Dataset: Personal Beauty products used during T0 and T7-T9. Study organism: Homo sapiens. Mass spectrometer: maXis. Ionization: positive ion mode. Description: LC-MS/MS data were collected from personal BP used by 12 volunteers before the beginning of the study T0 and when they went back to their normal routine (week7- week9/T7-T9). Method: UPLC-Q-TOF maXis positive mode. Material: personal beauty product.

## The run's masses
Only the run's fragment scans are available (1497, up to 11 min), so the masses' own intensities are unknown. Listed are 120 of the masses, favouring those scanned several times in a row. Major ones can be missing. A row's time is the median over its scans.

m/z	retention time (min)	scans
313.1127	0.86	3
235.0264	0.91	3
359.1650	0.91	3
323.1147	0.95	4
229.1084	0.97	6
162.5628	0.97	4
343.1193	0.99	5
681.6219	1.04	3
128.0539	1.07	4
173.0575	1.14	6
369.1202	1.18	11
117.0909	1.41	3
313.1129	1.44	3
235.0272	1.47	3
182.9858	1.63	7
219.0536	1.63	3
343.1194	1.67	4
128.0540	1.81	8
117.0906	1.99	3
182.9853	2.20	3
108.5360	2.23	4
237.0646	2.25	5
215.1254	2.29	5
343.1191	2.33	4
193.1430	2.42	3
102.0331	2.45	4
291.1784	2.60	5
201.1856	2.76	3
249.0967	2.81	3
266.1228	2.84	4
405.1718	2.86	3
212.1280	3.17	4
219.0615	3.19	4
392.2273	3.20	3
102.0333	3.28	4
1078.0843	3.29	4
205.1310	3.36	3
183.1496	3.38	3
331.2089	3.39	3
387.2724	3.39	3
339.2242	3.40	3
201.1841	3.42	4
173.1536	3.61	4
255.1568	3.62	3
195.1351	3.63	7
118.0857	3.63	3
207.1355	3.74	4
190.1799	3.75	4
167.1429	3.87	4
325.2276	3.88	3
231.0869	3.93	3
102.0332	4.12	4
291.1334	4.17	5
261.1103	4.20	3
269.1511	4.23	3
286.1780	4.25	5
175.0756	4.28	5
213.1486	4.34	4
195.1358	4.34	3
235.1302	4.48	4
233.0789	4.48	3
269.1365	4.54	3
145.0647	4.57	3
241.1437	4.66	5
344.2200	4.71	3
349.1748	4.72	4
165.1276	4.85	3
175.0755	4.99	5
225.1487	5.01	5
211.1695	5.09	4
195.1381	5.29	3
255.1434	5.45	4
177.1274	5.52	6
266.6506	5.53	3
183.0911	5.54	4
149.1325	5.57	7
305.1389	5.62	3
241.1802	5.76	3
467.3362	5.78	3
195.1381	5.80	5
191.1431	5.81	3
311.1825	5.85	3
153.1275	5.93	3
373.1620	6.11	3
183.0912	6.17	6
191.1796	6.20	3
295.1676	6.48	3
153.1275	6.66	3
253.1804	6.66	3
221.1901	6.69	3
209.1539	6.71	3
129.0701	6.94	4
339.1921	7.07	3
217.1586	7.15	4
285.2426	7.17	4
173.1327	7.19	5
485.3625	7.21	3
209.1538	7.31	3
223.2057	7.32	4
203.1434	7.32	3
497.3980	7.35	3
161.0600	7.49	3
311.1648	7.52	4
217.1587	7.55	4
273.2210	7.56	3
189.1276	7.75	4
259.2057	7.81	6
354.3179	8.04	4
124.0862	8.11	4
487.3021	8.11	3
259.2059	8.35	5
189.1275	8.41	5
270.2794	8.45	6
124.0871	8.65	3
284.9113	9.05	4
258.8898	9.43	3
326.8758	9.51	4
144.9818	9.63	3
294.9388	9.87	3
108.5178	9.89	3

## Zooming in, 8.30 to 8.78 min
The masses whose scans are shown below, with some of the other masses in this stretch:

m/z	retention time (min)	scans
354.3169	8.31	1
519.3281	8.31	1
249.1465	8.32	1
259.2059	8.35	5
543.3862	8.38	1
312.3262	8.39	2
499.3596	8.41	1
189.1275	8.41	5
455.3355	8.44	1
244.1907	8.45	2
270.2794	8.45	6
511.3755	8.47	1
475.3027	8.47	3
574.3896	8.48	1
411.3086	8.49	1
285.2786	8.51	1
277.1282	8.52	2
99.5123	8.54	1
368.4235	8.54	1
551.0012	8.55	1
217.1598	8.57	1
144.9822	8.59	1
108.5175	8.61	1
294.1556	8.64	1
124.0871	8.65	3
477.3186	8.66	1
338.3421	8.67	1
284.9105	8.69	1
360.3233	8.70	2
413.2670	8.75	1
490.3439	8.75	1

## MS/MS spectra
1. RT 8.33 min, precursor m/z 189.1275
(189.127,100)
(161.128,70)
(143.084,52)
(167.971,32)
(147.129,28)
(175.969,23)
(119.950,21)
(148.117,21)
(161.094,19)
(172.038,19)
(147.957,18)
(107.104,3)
Best ion formula, uncertain: C13H17O+. May be an in-source fragment. Some main peaks are unassigned, so the spectrum may be mixed.

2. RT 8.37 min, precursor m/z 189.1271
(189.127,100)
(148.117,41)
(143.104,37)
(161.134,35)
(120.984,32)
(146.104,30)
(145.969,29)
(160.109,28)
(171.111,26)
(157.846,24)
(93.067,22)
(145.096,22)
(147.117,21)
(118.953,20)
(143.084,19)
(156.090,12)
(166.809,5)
Best ion formula, uncertain: C13H17O+. May be an in-source fragment. Some main peaks are unassigned, so the spectrum may be mixed.

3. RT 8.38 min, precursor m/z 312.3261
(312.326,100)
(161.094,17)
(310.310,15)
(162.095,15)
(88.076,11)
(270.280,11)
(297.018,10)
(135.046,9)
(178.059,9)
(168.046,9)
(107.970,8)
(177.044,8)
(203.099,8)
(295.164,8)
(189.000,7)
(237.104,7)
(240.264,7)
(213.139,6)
Best ion formula, uncertain: C20H42NO+. The call may need more than this one scan.

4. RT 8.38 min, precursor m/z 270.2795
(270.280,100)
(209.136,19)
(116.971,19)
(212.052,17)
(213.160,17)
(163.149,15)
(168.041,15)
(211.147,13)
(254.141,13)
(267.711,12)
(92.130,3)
Best ion formula, uncertain: C17H36NO+. A better scan would help confirm this.

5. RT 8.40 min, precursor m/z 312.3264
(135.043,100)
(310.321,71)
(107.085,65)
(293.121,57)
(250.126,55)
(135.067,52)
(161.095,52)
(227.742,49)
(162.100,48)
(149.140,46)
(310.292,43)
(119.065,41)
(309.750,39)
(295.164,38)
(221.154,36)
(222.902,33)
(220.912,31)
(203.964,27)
Small ions: 107.085 C8H11+. Formula: undetermined. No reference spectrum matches.

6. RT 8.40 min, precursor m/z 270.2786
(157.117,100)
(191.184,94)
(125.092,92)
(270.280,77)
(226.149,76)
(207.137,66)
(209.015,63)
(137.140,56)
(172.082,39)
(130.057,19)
Best ion formula, uncertain: C17H36NO+. A better scan would help confirm this. Some main peaks are unassigned, so the spectrum may be mixed.

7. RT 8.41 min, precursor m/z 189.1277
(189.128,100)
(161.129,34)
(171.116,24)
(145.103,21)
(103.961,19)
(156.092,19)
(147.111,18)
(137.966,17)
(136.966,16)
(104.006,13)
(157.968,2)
Best ion formula, uncertain: C13H17O+.

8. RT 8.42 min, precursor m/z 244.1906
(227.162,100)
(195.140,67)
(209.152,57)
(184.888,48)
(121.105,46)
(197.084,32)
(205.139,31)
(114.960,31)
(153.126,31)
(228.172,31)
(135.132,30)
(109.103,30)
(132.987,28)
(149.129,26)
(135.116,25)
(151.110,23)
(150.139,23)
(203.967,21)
Best ion formula, uncertain: C13H26NO3+. Some main peaks are unassigned, so the spectrum may be mixed.

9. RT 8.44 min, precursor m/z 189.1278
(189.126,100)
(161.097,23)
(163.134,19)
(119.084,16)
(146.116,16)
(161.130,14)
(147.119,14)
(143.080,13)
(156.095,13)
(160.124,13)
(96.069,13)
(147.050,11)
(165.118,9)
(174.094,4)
Best ion formula, uncertain: C13H17O+. May be an in-source fragment.

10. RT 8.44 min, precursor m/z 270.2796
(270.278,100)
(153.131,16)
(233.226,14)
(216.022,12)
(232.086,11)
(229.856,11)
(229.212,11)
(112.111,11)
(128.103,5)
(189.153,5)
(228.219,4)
Best ion formula, uncertain: C17H36NO+. A better scan would help confirm this.

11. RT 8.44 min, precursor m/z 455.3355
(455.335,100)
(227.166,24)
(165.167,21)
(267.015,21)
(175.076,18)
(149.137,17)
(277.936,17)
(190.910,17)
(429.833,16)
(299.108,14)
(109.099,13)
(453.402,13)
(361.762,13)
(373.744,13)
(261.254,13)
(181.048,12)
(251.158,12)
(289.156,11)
Best ion formula, uncertain: C24H48NaO6+. Another ion of the same compound would help confirm this. Some main peaks are unassigned, so the spectrum may be mixed.

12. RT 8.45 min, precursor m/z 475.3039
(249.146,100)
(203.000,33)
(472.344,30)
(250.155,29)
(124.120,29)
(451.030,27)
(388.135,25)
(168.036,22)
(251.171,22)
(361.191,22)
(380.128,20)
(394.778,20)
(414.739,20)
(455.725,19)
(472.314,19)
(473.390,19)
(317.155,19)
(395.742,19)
The ion is C26H44NaO6+. Another ion of the same compound would help confirm this. Some main peaks are unassigned, so the spectrum may be mixed.

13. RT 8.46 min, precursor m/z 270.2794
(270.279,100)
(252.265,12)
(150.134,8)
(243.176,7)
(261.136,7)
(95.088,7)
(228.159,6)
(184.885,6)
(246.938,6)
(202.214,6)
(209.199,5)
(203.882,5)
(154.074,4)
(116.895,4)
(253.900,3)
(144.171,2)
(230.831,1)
Best ion formula, uncertain: C17H36NO+. A better scan would help confirm this.

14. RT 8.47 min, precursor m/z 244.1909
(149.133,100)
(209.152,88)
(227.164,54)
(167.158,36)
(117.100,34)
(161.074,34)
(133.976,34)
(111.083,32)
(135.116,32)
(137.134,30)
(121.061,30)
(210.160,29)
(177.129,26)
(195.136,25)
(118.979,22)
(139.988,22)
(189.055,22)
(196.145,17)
Best ion formula, uncertain: C13H26NO3+. (p = 0.86).
Assigned peaks:
- m/z 135.116 C10H15+
- m/z 137.134 C10H17+ (C3H9NO3 lost)
- m/z 149.133 C11H17+
- m/z 177.129 C12H17O+
- m/z 209.152 C13H21O2+ (H2O + NH3 lost)
- m/z 227.164 C13H23O3+ (NH3 lost)

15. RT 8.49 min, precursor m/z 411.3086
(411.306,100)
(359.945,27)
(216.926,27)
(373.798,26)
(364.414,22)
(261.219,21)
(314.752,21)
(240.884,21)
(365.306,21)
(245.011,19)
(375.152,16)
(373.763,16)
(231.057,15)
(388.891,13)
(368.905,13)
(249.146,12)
Best ion formula, uncertain: C22H44NaO5+. Another ion of the same compound would help confirm this. Some main peaks are unassigned, so the spectrum may be mixed.

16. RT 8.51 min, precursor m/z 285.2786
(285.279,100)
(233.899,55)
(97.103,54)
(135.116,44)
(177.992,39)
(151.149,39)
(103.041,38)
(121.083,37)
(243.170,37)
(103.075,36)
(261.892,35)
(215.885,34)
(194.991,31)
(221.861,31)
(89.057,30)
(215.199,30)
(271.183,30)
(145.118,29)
Best ion formula, uncertain: C18H37O2+. Some main peaks are unassigned, so the spectrum may be mixed.

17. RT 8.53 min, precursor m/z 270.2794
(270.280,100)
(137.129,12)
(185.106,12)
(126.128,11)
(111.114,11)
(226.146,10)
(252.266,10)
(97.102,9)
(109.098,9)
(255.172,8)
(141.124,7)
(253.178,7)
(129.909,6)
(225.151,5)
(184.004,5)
Best ion formula, uncertain: C17H36NO+.

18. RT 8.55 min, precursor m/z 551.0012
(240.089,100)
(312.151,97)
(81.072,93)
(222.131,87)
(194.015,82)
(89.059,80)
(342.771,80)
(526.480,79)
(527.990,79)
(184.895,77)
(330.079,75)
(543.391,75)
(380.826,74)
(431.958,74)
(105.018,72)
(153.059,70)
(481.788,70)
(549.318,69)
Small ions: 105.018 C3H5O4+, 89.059 C4H9O2+. Formula: undetermined. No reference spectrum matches.

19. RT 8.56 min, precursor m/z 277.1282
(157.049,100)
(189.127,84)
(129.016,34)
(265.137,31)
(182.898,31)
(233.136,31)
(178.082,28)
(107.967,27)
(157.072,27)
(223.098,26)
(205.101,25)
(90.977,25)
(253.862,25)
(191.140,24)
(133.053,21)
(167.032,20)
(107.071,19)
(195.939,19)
[M+H]+ of C12H20O7; best candidate, uncertain: Triethyl citrate, CCOC(=O)CC(O)(CC(=O)OCC)C(=O)OCC. Some main peaks are unassigned, so the spectrum may be mixed.

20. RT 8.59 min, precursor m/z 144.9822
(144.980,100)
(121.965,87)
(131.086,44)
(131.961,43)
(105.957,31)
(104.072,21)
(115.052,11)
Reads as inorganic or metal-containing ion. (p = 0.80)

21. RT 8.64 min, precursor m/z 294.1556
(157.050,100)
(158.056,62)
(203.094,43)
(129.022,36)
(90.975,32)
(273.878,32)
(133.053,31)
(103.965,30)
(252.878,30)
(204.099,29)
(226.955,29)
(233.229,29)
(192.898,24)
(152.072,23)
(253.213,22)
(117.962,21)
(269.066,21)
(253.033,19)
Best ion formula, uncertain: C12H24NO7+. Some main peaks are unassigned, so the spectrum may be mixed.

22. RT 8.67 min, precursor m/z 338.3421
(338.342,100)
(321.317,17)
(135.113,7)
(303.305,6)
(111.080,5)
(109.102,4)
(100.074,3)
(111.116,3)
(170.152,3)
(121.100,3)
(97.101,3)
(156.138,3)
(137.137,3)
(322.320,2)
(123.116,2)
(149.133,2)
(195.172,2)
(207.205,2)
Lipid FA 22:1 amide (C22H43NO, [M+H]+); chains and positions are not fixed. (p = 0.91).
Assigned peaks:
- m/z 97.101 C7H13+
- m/z 109.102 C8H13+
- m/z 111.080 C7H11O+
- m/z 111.116 C8H15+
- m/z 121.100 C9H13+
- m/z 123.116 C9H15+
- m/z 149.133 C11H17+
- m/z 156.138 C9H18NO+ (C13H26 lost)
- m/z 170.152 C10H20NO+ (C12H24 lost)
- m/z 303.305 C22H39+ (H2O + NH3 lost)
- m/z 321.317 C22H41O+ (NH3 lost)
- m/z 338.342 C22H44NO+ precursor

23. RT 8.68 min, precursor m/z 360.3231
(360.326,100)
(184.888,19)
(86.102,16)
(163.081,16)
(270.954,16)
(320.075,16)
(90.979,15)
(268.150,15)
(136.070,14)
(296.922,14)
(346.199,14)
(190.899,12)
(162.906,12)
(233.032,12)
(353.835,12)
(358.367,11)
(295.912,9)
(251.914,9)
Elutes with scan 22, and the two masses fit one molecule, C22H43NO, as [M+H]+ there and [M+Na]+ here. The ion is then C22H43NNaO+.

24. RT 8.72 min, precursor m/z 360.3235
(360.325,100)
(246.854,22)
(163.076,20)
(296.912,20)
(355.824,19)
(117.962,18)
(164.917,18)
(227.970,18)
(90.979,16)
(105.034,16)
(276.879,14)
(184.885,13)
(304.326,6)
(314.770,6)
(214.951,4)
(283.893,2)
Comes out with scan 22, and the two masses fit one molecule, C22H43NO, as [M+H]+ there and [M+Na]+ here. The ion is then C22H43NNaO+.

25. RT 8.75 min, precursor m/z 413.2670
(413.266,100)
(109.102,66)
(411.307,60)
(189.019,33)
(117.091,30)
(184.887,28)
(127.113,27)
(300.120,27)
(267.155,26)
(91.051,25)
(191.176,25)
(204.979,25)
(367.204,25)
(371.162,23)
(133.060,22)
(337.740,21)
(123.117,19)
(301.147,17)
The ion is C24H38NaO4+. A better scan would help confirm this.

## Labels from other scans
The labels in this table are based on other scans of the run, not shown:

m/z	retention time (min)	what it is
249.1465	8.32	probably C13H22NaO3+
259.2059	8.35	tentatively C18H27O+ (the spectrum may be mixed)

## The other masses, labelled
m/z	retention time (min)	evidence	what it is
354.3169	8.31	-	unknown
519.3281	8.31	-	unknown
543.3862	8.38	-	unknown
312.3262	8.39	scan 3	tentatively C20H42NO+
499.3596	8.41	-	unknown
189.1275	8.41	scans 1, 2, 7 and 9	tentatively C13H17O+ (the spectrum may be mixed)
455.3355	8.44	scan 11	tentatively C24H48NaO6+ (the spectrum may be mixed)
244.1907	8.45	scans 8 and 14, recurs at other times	tentatively C13H26NO3+ (the spectrum may be mixed) (perhaps background, or a peak's tail)
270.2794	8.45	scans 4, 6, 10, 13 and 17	tentatively C17H36NO+
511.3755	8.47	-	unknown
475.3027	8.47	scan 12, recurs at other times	probably C26H44NaO6+ (the spectrum may be mixed) (perhaps background, or a peak's tail)
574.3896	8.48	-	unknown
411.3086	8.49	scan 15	tentatively C22H44NaO5+ (the spectrum may be mixed)
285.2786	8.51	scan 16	tentatively C18H37O2+ (the spectrum may be mixed)
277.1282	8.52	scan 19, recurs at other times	tentatively Triethyl citrate, C12H20O7 [M+H]+ (the spectrum may be mixed), usually a lab contaminant (perhaps background, or a peak's tail)
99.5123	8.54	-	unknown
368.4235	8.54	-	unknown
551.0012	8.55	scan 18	unknown
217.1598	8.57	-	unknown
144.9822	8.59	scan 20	probably an inorganic or metal-containing ion
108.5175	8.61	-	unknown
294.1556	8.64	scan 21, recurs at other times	tentatively C12H24NO7+ (the spectrum may be mixed) (perhaps background, or a peak's tail)
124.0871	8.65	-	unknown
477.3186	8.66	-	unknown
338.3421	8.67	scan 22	FA 22:1 amide, C22H43NO [M+H]+, usually a lab contaminant
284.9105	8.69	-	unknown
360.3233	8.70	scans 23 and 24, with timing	probably [M+Na]+ of the molecule that gives 338.3421 (FA 22:1 amide), usually a lab contaminant
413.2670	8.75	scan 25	probably C24H38NaO4+
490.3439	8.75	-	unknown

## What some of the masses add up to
- At 8.67 min, 2 masses probably come from one molecule, FA 22:1 amide (C22H43NO), usually a lab contaminant: 338.3421 [M+H]+ and 360.3233 [M+Na]+.